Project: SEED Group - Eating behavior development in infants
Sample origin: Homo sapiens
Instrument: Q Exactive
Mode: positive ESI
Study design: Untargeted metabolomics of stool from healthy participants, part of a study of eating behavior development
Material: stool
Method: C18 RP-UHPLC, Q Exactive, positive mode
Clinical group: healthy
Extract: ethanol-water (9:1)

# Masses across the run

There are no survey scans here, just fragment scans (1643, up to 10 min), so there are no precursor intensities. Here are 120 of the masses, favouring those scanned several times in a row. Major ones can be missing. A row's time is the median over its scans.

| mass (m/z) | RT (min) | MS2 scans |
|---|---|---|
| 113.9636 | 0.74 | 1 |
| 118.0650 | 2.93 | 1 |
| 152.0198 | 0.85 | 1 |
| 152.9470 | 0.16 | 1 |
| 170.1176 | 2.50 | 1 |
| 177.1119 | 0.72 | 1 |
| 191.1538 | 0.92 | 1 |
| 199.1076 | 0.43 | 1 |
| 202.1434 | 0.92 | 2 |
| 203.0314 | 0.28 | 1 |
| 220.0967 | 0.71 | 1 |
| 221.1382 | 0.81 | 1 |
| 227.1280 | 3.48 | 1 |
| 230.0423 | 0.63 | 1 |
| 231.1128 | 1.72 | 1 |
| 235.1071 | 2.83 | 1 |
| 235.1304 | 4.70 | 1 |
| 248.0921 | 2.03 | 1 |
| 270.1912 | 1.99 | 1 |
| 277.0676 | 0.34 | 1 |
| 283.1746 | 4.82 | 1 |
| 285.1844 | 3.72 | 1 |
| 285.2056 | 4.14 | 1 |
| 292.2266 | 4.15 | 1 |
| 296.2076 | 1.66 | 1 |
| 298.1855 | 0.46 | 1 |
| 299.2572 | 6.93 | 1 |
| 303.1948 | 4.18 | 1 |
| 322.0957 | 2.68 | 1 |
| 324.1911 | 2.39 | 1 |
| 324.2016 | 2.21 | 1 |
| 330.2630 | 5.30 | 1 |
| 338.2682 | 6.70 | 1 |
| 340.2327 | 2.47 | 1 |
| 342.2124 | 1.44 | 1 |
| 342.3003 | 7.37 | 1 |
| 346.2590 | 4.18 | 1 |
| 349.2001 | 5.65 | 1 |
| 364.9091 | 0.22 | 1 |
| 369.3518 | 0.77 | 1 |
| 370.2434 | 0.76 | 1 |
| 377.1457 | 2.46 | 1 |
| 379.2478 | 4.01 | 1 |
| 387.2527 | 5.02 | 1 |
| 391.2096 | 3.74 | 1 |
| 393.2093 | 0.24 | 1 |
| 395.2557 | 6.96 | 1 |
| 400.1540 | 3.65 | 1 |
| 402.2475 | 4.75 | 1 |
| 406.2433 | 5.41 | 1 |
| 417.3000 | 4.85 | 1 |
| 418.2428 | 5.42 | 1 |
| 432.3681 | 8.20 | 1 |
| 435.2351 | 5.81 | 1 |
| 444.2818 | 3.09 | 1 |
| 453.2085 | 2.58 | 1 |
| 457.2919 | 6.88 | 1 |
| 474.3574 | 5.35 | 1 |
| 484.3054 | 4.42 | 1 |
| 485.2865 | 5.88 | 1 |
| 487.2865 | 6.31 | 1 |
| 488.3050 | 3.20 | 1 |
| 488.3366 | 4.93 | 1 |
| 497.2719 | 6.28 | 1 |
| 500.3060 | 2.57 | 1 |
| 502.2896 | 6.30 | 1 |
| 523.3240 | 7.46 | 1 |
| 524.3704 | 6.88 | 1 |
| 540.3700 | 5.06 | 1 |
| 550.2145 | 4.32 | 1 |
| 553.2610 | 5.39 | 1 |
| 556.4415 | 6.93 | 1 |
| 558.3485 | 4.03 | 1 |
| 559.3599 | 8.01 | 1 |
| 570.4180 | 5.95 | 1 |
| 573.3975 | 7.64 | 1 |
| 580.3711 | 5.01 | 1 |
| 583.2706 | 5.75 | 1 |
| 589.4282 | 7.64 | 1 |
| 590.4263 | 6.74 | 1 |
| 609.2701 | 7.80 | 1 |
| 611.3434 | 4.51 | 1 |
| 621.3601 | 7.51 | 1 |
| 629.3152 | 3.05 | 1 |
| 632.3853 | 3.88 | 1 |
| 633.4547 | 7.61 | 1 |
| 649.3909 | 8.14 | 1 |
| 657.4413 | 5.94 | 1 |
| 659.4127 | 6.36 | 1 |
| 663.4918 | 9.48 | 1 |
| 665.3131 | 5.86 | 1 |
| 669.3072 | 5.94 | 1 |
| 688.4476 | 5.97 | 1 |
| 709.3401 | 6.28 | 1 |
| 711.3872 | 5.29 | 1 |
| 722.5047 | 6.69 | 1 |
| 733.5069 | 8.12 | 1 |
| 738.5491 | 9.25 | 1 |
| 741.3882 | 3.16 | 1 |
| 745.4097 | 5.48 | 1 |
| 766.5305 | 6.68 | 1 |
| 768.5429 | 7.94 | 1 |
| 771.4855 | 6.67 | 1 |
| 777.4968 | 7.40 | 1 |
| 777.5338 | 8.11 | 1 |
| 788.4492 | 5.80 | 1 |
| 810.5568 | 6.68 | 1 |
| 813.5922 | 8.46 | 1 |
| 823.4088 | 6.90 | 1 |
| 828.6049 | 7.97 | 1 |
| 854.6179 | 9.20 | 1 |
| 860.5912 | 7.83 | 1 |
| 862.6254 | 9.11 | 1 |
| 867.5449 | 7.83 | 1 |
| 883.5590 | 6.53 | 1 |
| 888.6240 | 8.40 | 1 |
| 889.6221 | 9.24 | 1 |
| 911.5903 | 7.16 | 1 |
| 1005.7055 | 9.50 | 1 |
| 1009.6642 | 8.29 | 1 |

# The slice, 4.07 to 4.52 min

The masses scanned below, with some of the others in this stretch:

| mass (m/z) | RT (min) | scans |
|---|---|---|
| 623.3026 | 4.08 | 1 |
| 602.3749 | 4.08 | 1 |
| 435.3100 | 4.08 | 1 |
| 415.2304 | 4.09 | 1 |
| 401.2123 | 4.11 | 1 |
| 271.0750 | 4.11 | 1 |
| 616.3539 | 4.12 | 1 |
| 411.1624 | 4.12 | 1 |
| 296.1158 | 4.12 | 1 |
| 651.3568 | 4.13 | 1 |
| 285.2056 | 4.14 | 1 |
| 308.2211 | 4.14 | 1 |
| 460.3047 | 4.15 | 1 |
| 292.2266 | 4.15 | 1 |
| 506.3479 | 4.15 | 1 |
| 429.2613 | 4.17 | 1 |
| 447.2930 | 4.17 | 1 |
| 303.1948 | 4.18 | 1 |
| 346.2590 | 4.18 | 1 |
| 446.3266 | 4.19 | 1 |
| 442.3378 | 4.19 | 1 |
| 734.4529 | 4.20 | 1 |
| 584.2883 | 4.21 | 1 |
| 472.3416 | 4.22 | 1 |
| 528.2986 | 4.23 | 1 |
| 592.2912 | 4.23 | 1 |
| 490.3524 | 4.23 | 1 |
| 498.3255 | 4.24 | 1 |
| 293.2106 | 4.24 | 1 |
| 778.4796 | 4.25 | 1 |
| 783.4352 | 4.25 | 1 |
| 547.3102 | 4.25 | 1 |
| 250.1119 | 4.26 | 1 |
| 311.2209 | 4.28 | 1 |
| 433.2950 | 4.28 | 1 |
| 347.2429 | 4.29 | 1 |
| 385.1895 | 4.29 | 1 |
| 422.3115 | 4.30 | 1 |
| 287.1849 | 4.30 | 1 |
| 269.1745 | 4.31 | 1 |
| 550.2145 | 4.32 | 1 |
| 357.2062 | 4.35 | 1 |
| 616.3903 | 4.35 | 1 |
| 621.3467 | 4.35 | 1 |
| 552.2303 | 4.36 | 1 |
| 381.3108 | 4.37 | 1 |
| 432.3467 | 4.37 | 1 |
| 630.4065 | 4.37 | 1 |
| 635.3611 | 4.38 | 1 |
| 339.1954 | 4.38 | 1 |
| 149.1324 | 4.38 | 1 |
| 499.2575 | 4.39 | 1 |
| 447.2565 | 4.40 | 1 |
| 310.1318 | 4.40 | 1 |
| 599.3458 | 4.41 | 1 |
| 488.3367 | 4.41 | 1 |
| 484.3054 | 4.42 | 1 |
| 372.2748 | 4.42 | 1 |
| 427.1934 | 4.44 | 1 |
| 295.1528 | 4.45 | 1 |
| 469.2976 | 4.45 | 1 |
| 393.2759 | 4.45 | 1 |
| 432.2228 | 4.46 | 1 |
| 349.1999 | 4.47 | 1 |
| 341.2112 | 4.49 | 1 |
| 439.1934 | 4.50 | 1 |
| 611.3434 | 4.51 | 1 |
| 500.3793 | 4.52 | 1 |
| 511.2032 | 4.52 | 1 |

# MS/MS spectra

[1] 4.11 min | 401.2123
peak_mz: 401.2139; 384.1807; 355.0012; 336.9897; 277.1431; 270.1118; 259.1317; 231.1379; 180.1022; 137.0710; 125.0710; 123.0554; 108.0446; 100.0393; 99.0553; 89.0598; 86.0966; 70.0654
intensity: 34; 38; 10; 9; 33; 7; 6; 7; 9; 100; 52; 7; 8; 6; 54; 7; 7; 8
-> By mass alone: 123.0554 C6H7N2O+, 108.0446 C6H6NO+, 100.0393 C4H6NO2+, 99.0553 C4H7N2O+, 89.0598 C4H9O2+, 86.0966 C5H12N+, 70.0654 C4H8N+.

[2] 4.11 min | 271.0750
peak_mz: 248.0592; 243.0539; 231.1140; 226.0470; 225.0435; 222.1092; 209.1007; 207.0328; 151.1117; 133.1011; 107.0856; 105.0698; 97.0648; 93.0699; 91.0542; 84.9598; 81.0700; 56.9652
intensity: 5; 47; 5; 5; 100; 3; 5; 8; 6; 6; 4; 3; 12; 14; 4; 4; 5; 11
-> Likely siloxane background ion. A better scan would help confirm this. Confidence 0.93.

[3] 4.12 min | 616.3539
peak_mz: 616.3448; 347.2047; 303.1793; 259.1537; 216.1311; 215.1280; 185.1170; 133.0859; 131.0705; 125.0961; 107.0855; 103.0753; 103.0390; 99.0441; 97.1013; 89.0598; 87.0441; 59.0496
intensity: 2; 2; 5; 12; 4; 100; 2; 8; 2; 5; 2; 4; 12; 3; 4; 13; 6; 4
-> Ion C27H54NO14+, likely [M+NH4]+ of C27H50O14; structure open. Confidence 0.99.
Fragment ions: 303.1793: C15H27O6+ | 259.1537: C13H23O5+ | 215.1280: C11H19O4+ | 125.0961: C8H13O+ | 103.0753: C5H11O2+ | 103.0390: C4H7O3+ | 89.0598: C4H9O2+ | 87.0441: C4H7O2+

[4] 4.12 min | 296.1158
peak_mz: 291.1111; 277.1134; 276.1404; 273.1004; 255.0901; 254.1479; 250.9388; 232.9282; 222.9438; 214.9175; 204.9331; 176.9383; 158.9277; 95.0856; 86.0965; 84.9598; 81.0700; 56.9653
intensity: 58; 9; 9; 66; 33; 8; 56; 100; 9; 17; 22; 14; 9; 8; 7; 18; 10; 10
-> By mass alone: 95.0856 C7H11+, 86.0965 C5H12N+, 81.0700 C6H9+.

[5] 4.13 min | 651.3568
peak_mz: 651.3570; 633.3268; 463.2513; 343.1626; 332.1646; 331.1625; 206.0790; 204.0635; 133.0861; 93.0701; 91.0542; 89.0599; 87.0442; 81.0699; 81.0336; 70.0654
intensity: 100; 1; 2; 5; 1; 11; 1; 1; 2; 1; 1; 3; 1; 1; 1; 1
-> Ion formula C29H56NaO14+; adduct and structure open. This ion alone may not settle the call.

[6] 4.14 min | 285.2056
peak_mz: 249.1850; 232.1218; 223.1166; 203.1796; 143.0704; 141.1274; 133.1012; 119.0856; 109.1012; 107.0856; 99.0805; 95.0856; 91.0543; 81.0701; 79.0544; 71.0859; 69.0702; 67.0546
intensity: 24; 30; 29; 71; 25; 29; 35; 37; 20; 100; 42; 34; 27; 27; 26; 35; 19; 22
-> Ion C16H29O4+, likely [M+H]+ of C16H28O4; structure open. Confidence 0.80.
Fragment ions: 249.1850: C16H25O2+ (2 H2O lost) | 203.1796: C15H23+ | 143.0704: C7H11O3+ (C9H18O lost) | 141.1274: C9H17O+ (C7H12O3 lost) | 119.0856: C9H11+ | 109.1012: C8H13+ (C8H16O4 lost) | 107.0856: C8H11+ (C8H18O4 lost) | 99.0805: C6H11O+ (C10H18O3 lost) | 95.0856: C7H11+ (C9H18O4 lost) | 91.0543: C7H7+ | 81.0701: C6H9+ | 79.0544: C6H7+ | 71.0859: C5H11+ | 69.0702: C5H9+ | 67.0546: C5H7+

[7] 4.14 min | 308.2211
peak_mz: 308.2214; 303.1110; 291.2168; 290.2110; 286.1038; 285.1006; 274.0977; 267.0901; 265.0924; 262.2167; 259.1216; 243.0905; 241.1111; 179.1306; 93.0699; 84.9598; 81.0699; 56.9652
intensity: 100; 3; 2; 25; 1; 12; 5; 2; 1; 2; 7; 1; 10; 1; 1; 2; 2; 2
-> Ion formula C18H30NO3+; adduct and structure open. A better scan would help confirm this.

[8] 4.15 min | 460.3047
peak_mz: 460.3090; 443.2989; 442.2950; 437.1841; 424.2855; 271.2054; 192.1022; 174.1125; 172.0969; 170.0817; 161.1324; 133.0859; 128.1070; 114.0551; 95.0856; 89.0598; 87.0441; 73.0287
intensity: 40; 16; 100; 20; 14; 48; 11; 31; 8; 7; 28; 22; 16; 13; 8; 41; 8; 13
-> Ion formula C27H42NO5+; adduct and structure open. Confidence 0.91.
Fragment ions: 460.3090: precursor | 442.2950: C27H40NO4+ (H2O lost) | 424.2855: C27H38NO3+ (2 H2O lost) | 271.2054: C19H27O+ (C8H15NO4 lost) | 192.1022: C11H14NO2+ | 174.1125: C8H16NO3+ | 172.0969: C8H14NO3+ | 170.0817: C8H12NO3+ | 161.1324: C12H17+ | 128.1070: C7H14NO+ | 114.0551: C5H8NO2+ | 95.0856: C7H11+ | 87.0441: C4H7O2+ | 73.0287: C3H5O2+

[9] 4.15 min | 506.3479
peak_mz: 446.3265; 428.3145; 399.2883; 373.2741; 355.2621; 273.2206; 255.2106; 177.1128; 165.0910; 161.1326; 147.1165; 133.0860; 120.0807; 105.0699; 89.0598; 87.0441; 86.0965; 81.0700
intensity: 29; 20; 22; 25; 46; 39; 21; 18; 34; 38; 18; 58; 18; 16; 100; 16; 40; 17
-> Best ion formula, uncertain: C29H48NO6+. Confidence 0.59.
Fragment ions: 446.3265: C27H44NO4+ (C2H4O2 lost) | 428.3145: C27H42NO3+ (C2H6O3 lost) | 399.2883: C26H39O3+ (C3H9NO3 lost) | 373.2741: C24H37O3+ (C5H11NO3 lost) | 355.2621: C24H35O2+ (C5H13NO4 lost) | 273.2206: C19H29O+ | 255.2106: C19H27+ | 165.0910: C10H13O2+ | 161.1326: C12H17+ | 147.1165: C11H15+ | 120.0807: C8H10N+ | 105.0699: C8H9+ | 87.0441: C4H7O2+ | 86.0965: C5H12N+ | 81.0700: C6H9+
Candidates for C29H44O6 [M+NH4]+, with the chance of each: CC(=O)OC1CC2C3(C)CCC4C(C)(C)CCCC4(C)C3CC(O)C2(C)C2C1=COC2OC(C)=O: 0.18 | other: 0.82

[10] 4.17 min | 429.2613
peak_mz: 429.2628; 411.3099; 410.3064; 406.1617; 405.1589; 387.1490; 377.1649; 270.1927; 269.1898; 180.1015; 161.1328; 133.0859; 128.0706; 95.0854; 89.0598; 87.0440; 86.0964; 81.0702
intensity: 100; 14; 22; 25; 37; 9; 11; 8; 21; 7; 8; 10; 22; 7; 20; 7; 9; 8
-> By mass alone: 161.1328 C12H17+, 95.0854 C7H11+, 89.0598 C4H9O2+, 87.0440 C4H7O2+, 86.0964 C5H12N+, 81.0702 C6H9+.

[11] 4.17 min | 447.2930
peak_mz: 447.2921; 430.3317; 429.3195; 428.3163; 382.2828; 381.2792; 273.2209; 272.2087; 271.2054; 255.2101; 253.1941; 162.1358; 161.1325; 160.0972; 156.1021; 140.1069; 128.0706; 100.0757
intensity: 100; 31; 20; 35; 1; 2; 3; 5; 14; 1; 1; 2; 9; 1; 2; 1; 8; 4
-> Ion formula C21H44NaO8+; adduct and structure open. This ion alone may not settle the call.

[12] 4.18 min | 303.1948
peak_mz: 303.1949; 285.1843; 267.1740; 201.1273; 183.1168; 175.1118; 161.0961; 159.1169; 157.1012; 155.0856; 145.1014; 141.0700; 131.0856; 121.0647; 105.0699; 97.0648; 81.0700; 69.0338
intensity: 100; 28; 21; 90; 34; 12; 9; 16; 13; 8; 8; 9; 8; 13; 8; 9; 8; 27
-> Ion formula C19H27O3+; adduct and structure open. Confidence 0.99.
Fragment ions: 303.1949: precursor | 285.1843: C19H25O2+ (H2O lost) | 267.1740: C19H23O+ (2 H2O lost) | 201.1273: C14H17O+ (C5H10O2 lost) | 183.1168: C14H15+ (C5H12O3 lost) | 175.1118: C12H15O+ (C7H12O2 lost) | 161.0961: C11H13O+ (C8H14O2 lost) | 159.1169: C12H15+ (C7H12O3 lost) | 157.1012: C12H13+ (C7H14O3 lost) | 155.0856: C12H11+ (C7H16O3 lost) | 145.1014: C11H13+ (C8H14O3 lost) | 141.0700: C11H9+ (C8H18O3 lost) | 131.0856: C10H11+ (C9H16O3 lost) | 121.0647: C8H9O+ (C11H18O2 lost) | 105.0699: C8H9+ (C11H18O3 lost) | 97.0648: C6H9O+ | 81.0700: C6H9+ | 69.0338: C4H5O+

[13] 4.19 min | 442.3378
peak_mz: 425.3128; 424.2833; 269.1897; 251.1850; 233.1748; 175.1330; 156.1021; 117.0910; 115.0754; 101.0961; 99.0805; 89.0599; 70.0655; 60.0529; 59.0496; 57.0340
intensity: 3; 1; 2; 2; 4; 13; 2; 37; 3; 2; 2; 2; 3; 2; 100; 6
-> [M+NH4]+ of C21H44O8, probably PPG (7), CC(O)COC(C)COC(C)COC(C)COC(C)COC(C)COC(C)CO. Confidence 0.86.
Fragment ions: 175.1330: C9H19O3+ | 117.0910: C6H13O2+ | 59.0496: C3H7O+ | 57.0340: C3H5O+
Candidates for C21H44O8 [M+NH4]+, with the chance of each: PPG (7), CC(O)COC(C)COC(C)COC(C)COC(C)COC(C)COC(C)CO: 0.86 | CC(O)COCC(C)OCC(C)OCC(C)OCC(C)OCC(C)OCC(C)O: 0.03 | other: 0.11

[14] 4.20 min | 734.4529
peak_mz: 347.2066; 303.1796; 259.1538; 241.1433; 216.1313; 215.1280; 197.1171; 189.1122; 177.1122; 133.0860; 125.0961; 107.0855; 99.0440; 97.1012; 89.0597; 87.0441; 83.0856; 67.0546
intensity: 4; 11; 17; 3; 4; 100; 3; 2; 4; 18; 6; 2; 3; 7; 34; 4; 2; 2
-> Ion C33H68NO16+, likely [M+NH4]+ of C33H64O16; structure open. Confidence 0.86.
Fragment ions: 347.2066: C17H31O7+ | 303.1796: C15H27O6+ | 259.1538: C13H23O5+ | 215.1280: C11H19O4+ | 125.0961: C8H13O+ | 97.1012: C7H13+ | 89.0597: C4H9O2+ | 87.0441: C4H7O2+

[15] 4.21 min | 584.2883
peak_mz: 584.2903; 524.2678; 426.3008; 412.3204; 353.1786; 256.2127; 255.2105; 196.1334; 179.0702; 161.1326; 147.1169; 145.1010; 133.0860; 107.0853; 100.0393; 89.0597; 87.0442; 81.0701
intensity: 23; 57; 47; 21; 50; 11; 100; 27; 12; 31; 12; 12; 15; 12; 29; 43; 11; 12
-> Losses from the precursor: C2H4O2 to 524.2678. By mass alone: 161.1326 C12H17+, 147.1169 C11H15+, 145.1010 C11H13+, 107.0853 C8H11+, 100.0393 C4H6NO2+, 89.0597 C4H9O2+, 87.0442 C4H7O2+, 81.0701 C6H9+. Tentative formulas, best first: C29H46NO9S+, score 0.41.

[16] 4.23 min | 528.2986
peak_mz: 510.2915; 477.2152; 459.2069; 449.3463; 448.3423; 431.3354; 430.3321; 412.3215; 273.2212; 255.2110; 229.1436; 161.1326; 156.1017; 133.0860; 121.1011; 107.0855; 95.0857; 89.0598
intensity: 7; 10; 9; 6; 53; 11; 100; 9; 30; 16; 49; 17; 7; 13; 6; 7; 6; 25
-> Ion C27H46NO7S+, likely [M+H]+ of C27H45NO7S; structure open. Confidence 0.86. Class: Steroids and steroid derivatives.
Fragment ions: 448.3423: C27H46NO4+ (SO3 lost) | 430.3321: C27H44NO3+ (H2O4S lost) | 273.2212: C19H29O+ | 255.2110: C19H27+ | 229.1436: C12H21O4+ | 161.1326: C12H17+ | 156.1017: C8H14NO2+ | 121.1011: C9H13+ | 107.0855: C8H11+ | 95.0857: C7H11+
Candidates for C27H45NO7S [M+H]+, with the chance of each: CC1C2C(CC3C4CCC5CC(O)CCC5(C)C4CCC32C)OC12NCC(CO)CC2OS(=O)(=O)O (in silico): 0.07 | CC1C2NCC(COS(=O)(=O)O)CC2(O)OC2CC3C4CCC5CC(O)CCC5(C)C4CCC3(C)C21 (in silico): 0.04 | other: 0.89

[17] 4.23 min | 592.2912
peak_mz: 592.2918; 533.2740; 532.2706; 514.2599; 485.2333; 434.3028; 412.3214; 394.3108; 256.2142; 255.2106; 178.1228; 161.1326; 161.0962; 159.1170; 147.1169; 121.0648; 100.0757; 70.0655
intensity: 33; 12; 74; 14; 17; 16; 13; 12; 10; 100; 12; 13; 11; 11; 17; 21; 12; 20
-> Ion C29H47NNaO8S+, likely [M+Na]+ of C29H47NO8S; structure open. Confidence 0.79.
Fragment ions: 592.2918: precursor | 532.2706: C27H43NNaO6S+ (C2H4O2 lost) | 434.3028: C27H41NNaO2+ (C2H6O6S lost) | 412.3214: C27H42NO2+ (C2H5NaO6S lost) | 255.2106: C19H27+ | 178.1228: C11H16NO+ | 161.1326: C12H17+ | 161.0962: C11H13O+ | 159.1170: C12H15+ | 147.1169: C11H15+ | 121.0648: C8H9O+ | 100.0757: C5H10NO+ | 70.0655: C4H8N+

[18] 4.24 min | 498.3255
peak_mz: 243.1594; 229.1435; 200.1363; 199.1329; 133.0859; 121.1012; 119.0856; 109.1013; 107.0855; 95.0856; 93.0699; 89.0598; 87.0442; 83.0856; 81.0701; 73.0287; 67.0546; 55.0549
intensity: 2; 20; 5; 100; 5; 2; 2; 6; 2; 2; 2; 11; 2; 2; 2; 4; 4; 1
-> Ion C23H48NO10+, likely [M+NH4]+ of C23H44O10; structure open. Confidence 0.83.
Fragment ions: 229.1435: C12H21O4+ | 199.1329: C11H19O3+ | 109.1013: C8H13+ | 89.0598: C4H9O2+

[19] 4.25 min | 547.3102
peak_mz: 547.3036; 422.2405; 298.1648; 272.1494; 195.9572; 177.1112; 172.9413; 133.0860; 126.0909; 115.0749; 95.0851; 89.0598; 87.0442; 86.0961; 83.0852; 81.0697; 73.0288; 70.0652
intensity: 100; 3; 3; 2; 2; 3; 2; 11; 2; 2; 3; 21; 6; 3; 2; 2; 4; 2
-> By mass alone: 95.0851 C7H11+, 89.0598 C4H9O2+, 87.0442 C4H7O2+, 86.0961 C5H12N+, 83.0852 C6H11+, 81.0697 C6H9+, 73.0288 C3H5O2+, 70.0652 C4H8N+.

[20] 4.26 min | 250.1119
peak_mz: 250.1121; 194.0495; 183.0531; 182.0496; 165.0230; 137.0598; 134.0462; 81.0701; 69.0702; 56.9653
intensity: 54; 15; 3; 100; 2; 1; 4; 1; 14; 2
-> [M+H]+ of C11H15N5S; best candidate, uncertain: N-(3-methylbut-2-enyl)-2-methylsulfanyl-7H-purin-6-amine, CSc1nc(NCC=C(C)C)c2[nH]cnc2n1. Confidence 0.62.
Fragment ions: 250.1121: precursor | 194.0495: C7H8N5S+ (C4H8 lost) | 182.0496: C6H8N5S+ (C5H8 lost) | 69.0702: C5H9+ (C6H7N5S lost)
Candidates for C11H15N5S [M+H]+, with the chance of each: N-(3-methylbut-2-enyl)-2-methylsulfanyl-7H-purin-6-amine, CSc1nc(NCC=C(C)C)c2[nH]cnc2n1: 0.62 | other: 0.38

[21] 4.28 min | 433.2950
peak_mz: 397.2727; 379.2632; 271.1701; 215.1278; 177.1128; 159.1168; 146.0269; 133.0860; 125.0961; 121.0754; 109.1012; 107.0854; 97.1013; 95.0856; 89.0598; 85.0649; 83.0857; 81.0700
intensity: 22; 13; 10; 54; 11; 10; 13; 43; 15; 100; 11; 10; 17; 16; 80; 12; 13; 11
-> Ion formula C26H41O5+; adduct and structure open. A better scan would help confirm this. Confidence 0.97.
Fragment ions: 397.2727: C26H37O3+ (2 H2O lost) | 379.2632: C26H35O2+ (3 H2O lost) | 271.1701: C18H23O2+ (C8H18O3 lost) | 215.1278: C11H19O4+ | 159.1168: C12H15+ | 125.0961: C8H13O+ | 109.1012: C8H13+ | 107.0854: C8H11+ | 97.1013: C7H13+ | 95.0856: C7H11+ | 85.0649: C5H9O+ | 83.0857: C6H11+ | 81.0700: C6H9+

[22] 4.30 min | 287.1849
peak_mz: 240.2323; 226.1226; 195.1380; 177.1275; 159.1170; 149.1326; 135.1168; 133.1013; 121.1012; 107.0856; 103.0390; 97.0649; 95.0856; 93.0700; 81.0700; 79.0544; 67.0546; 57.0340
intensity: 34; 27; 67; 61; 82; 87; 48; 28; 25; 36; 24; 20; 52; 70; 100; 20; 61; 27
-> Ion formula C15H27O5+; adduct and structure open. Confidence 0.97.
Fragment ions: 195.1380: C12H19O2+ (C3H8O3 lost) | 177.1275: C12H17O+ | 159.1170: C12H15+ | 149.1326: C11H17+ (C4H10O5 lost) | 135.1168: C10H15+ (C5H12O5 lost) | 121.1012: C9H13+ (C6H14O5 lost) | 107.0856: C8H11+ (C7H16O5 lost) | 103.0390: C4H7O3+ (C11H20O2 lost) | 97.0649: C6H9O+ (C9H18O4 lost) | 95.0856: C7H11+ (C8H16O5 lost) | 93.0700: C7H9+ (C8H18O5 lost) | 81.0700: C6H9+ | 79.0544: C6H7+ | 67.0546: C5H7+ | 57.0340: C3H5O+

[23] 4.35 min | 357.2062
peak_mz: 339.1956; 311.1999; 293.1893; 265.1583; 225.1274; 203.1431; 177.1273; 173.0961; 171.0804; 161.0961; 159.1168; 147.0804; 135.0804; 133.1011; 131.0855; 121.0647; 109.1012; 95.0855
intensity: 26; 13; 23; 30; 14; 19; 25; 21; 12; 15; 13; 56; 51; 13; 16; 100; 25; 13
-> Ion formula C22H29O4+; adduct and structure open. Confidence 1.00. Class: Steroids and steroid derivatives.
Fragment ions: 339.1956: C22H27O3+ (H2O lost) | 311.1999: C21H27O2+ (CH2O2 lost) | 293.1893: C21H25O+ (CH2O2 + H2O lost) | 265.1583: C19H21O+ (C3H8O3 lost) | 225.1274: C16H17O+ (C6H12O3 lost) | 203.1431: C14H19O+ (C8H10O3 lost) | 177.1273: C12H17O+ (C10H12O3 lost) | 173.0961: C12H13O+ (C10H16O3 lost) | 171.0804: C12H11O+ (C10H18O3 lost) | 161.0961: C11H13O+ (C11H16O3 lost) | 159.1168: C12H15+ (C10H14O4 lost) | 147.0804: C10H11O+ | 135.0804: C9H11O+ | 131.0855: C10H11+ | 121.0647: C8H9O+ | 109.1012: C8H13+ | 95.0855: C7H11+

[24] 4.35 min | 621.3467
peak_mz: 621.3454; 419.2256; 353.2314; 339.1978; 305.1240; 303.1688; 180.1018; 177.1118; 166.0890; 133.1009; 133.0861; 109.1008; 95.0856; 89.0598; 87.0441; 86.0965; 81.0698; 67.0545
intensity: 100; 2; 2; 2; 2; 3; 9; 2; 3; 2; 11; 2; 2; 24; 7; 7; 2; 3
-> By mass alone: 109.1008 C8H13+, 95.0856 C7H11+, 89.0598 C4H9O2+, 87.0441 C4H7O2+, 86.0965 C5H12N+, 81.0698 C6H9+, 67.0545 C5H7+.

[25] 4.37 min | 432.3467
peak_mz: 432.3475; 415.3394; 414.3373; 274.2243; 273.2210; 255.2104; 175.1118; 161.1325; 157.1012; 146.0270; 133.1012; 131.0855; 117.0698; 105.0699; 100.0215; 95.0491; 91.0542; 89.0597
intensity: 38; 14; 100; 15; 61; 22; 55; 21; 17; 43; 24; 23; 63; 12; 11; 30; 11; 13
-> Ion formula C27H46NO3+; adduct and structure open. Confidence 0.99.
Fragment ions: 432.3475: precursor | 414.3373: C27H44NO2+ (H2O lost) | 273.2210: C19H29O+ (C8H17NO2 lost) | 255.2104: C19H27+ (C8H19NO3 lost) | 175.1118: C12H15O+ | 161.1325: C12H17+ | 157.1012: C12H13+ | 131.0855: C10H11+ | 117.0698: C9H9+ | 105.0699: C8H9+ | 95.0491: C6H7O+ | 91.0542: C7H7+

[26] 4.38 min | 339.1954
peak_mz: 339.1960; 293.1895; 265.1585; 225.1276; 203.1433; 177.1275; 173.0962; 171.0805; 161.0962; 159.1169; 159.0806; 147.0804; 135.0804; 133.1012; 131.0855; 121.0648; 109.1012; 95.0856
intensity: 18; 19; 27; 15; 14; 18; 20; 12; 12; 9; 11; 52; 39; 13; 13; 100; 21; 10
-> Level 3: related to the [M+H]+ ion of 17alpha-Ethinylestradiol-3-methylether, C#CC1(O)CCC2C3CCc4cc(OC)ccc4C3CCC21C, with +CO (+27.9949 Da). Ion C22H27O3+, neutral C22H26O3. The scaffold is a hypothesis.
Fragment ions: 339.1960: precursor | 293.1895: C21H25O+ (CH2O2 lost) | 265.1585: C19H21O+ (C3H6O2 lost) | 225.1276: C16H17O+ (C6H10O2 lost) | 177.1275: C12H17O+ (C10H10O2 lost) | 173.0962: C12H13O+ (C10H14O2 lost) | 171.0805: C12H11O+ (C10H16O2 lost) | 161.0962: C11H13O+ (C11H14O2 lost) | 159.1169: C12H15+ (C10H12O3 lost) | 159.0806: C11H11O+ (C11H16O2 lost) | 147.0804: C10H11O+ (C12H16O2 lost) | 135.0804: C9H11O+ | 131.0855: C10H11+ | 121.0648: C8H9O+ | 109.1012: C8H13+ | 95.0856: C7H11+

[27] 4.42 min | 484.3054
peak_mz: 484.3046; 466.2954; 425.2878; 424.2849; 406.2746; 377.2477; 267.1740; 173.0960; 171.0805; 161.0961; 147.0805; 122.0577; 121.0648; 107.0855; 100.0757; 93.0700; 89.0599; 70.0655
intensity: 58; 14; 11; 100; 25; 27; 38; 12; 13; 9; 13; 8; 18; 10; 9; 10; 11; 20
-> Best ion formula, uncertain: C29H42NO5+. Confidence 0.84.
Fragment ions: 484.3046: precursor | 466.2954: C29H40NO4+ (H2O lost) | 424.2849: C27H38NO3+ (C2H4O2 lost) | 406.2746: C27H36NO2+ (C2H6O3 lost) | 377.2477: C26H33O2+ (C3H9NO3 lost) | 267.1740: C19H23O+ | 173.0960: C12H13O+ | 171.0805: C12H11O+ | 161.0961: C11H13O+ | 147.0805: C10H11O+ | 121.0648: C8H9O+ | 107.0855: C8H11+ | 100.0757: C5H10NO+ | 93.0700: C7H9+ | 70.0655: C4H8N+

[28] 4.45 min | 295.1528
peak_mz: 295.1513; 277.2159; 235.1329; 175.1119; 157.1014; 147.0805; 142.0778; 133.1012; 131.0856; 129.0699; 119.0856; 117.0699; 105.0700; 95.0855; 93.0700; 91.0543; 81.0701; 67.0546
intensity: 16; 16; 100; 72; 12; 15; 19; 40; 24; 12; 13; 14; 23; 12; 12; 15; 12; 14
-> Ion C16H23O5+, likely [M+H]+ of C16H22O5; structure open. Confidence 0.98.
Fragment ions: 295.1513: precursor | 235.1329: C14H19O3+ (C2H4O2 lost) | 175.1119: C12H15O+ (C4H8O4 lost) | 157.1014: C12H13+ (C4H10O5 lost) | 147.0805: C10H11O+ (C6H12O4 lost) | 142.0778: C11H10+• | 131.0856: C10H11+ (C6H12O5 lost) | 129.0699: C10H9+ (C6H14O5 lost) | 119.0856: C9H11+ (C7H12O5 lost) | 117.0699: C9H9+ (C7H14O5 lost) | 105.0700: C8H9+ (C8H14O5 lost) | 95.0855: C7H11+ | 93.0700: C7H9+ | 91.0543: C7H7+ | 81.0701: C6H9+ | 67.0546: C5H7+

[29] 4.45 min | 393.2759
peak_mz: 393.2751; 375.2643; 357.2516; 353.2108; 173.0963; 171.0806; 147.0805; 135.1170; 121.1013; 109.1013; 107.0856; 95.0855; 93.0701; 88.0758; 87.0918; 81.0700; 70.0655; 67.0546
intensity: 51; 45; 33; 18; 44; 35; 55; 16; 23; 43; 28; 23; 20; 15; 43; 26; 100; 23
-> Ion formula C22H37N2O4+; adduct and structure open. Confidence 0.99.
Fragment ions: 393.2751: precursor | 375.2643: C22H35N2O3+ (H2O lost) | 357.2516: C22H33N2O2+ (2 H2O lost) | 173.0963: C12H13O+ | 171.0806: C12H11O+ | 147.0805: C10H11O+ | 135.1170: C10H15+ | 121.1013: C9H13+ | 109.1013: C8H13+ | 107.0856: C8H11+ | 95.0855: C7H11+ | 93.0701: C7H9+ | 88.0758: C4H10NO+ | 87.0918: C4H11N2+ | 81.0700: C6H9+ | 70.0655: C4H8N+ | 67.0546: C5H7+

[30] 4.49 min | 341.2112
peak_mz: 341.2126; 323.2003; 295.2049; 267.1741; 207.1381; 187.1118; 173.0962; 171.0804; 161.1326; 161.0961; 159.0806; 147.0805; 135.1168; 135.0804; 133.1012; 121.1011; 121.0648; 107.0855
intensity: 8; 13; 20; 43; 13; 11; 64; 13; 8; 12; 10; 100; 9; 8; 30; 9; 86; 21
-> Ion formula C22H29O3+; adduct and structure open. Confidence 1.00. Class: Steroids and steroid derivatives.
Fragment ions: 341.2126: precursor | 323.2003: C22H27O2+ (H2O lost) | 295.2049: C21H27O+ (CH2O2 lost) | 267.1741: C19H23O+ (C3H6O2 lost) | 207.1381: C13H19O2+ (C9H10O lost) | 187.1118: C13H15O+ (C9H14O2 lost) | 173.0962: C12H13O+ (C10H16O2 lost) | 171.0804: C12H11O+ (C10H18O2 lost) | 161.1326: C12H17+ (C10H12O3 lost) | 161.0961: C11H13O+ (C11H16O2 lost) | 159.0806: C11H11O+ (C11H18O2 lost) | 147.0805: C10H11O+ (C12H18O2 lost) | 135.1168: C10H15+ | 135.0804: C9H11O+ | 121.1011: C9H13+ | 121.0648: C8H9O+ | 107.0855: C8H11+

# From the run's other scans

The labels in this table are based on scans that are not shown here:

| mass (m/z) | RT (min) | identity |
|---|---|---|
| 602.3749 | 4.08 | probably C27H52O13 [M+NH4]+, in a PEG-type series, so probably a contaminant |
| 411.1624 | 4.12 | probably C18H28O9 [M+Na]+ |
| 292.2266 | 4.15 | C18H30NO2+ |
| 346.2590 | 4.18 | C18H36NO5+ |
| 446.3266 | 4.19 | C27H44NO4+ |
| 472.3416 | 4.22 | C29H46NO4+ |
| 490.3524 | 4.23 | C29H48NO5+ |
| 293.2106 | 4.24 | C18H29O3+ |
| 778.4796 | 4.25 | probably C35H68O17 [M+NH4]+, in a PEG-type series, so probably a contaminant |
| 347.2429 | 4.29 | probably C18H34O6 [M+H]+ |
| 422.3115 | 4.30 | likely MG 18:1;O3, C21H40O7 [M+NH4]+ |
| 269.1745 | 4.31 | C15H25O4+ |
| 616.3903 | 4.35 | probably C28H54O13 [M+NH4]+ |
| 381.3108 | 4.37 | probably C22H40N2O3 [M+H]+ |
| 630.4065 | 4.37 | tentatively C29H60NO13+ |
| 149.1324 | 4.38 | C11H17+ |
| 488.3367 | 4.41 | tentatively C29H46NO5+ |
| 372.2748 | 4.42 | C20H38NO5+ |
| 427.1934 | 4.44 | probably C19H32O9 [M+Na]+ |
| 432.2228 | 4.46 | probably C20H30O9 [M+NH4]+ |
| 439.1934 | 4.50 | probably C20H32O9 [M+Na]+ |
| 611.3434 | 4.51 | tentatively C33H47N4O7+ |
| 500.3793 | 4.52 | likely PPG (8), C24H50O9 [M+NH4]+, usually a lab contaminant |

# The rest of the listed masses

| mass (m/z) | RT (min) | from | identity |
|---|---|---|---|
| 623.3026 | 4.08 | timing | probably [M+K]+ of the molecule that gives 602.3749 (C27H52O13), in a PEG-type series, so probably a contaminant |
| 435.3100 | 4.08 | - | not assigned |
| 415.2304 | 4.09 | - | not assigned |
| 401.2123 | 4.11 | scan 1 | not assigned |
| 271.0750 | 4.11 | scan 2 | probably a siloxane background ion |
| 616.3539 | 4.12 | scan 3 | probably C27H50O14 [M+NH4]+ |
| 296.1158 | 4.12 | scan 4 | not assigned |
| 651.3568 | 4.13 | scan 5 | probably C29H56NaO14+ |
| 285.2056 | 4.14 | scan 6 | probably C16H28O4 [M+H]+ |
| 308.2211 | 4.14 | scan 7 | probably C18H30NO3+ |
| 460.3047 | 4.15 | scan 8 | C27H42NO5+ |
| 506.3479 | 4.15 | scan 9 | tentatively C29H48NO6+ |
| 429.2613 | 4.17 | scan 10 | not assigned |
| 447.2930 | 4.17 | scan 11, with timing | probably [M+Na]+ of the molecule that gives 442.3378 (likely PPG (7)), usually a lab contaminant |
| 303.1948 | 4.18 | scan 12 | C19H27O3+ |
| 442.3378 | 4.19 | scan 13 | likely PPG (7), C21H44O8 [M+NH4]+, usually a lab contaminant |
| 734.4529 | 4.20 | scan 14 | probably C33H64O16 [M+NH4]+, in a PEG-type series, so probably a contaminant |
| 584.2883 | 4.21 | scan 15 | not assigned |
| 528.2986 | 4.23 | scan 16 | probably C27H45NO7S [M+H]+ |
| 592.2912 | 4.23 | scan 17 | probably C29H47NO8S [M+Na]+ |
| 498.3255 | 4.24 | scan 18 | probably C23H44O10 [M+NH4]+ |
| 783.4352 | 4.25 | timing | probably [M+Na]+ of the molecule that gives 778.4796 (C35H68O17), in a PEG-type series, so probably a contaminant |
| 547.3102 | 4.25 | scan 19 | not assigned |
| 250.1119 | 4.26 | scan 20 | tentatively N-(3-methylbut-2-enyl)-2-methylsulfanyl-7H-purin-6-amine, C11H15N5S [M+H]+ |
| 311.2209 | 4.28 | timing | probably [M+H-2H2O]+ of the molecule that gives 347.2429 (C18H34O6) |
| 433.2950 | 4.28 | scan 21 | probably C26H41O5+ |
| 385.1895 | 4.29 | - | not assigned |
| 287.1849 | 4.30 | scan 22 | C15H27O5+ |
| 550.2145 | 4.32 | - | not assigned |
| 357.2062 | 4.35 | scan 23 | C22H29O4+ |
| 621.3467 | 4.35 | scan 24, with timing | probably [M+Na]+ of the molecule that gives 616.3903 (C28H54O13) |
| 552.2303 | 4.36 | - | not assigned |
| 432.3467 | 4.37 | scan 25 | C27H46NO3+ |
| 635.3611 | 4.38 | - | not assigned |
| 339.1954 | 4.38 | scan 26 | probably C22H26O3 [M+H]+ |
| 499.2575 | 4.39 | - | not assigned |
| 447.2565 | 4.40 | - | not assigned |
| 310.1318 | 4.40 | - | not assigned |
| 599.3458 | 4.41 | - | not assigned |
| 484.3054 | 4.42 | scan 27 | tentatively C29H42NO5+ |
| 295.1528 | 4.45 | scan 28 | probably C16H22O5 [M+H]+ |
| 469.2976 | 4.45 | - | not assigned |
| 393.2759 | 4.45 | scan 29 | C22H37N2O4+ |
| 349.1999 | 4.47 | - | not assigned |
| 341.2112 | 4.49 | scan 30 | C22H29O3+ |
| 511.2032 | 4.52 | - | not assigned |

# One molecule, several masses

- At 4.08 min, 2 masses probably come from one molecule, C27H52O13, in a PEG-type series, so probably a contaminant: 602.3749 [M+NH4]+ and 623.3026 [M+K]+.
- At 4.19 min, 2 masses probably come from one molecule, likely PPG (7) (C21H44O8), usually a lab contaminant: 442.3378 [M+NH4]+ and 447.2930 [M+Na]+.
- At 4.25 min, 2 masses probably come from one molecule, C35H68O17, in a PEG-type series, so probably a contaminant: 778.4796 [M+NH4]+ and 783.4352 [M+Na]+.
- At 4.29 min, 2 masses probably come from one molecule, C18H34O6: 347.2429 [M+H]+ and 311.2209 [M+H-2H2O]+.
- At 4.35 min, 2 masses probably come from one molecule, C28H54O13: 616.3903 [M+NH4]+ and 621.3467 [M+Na]+.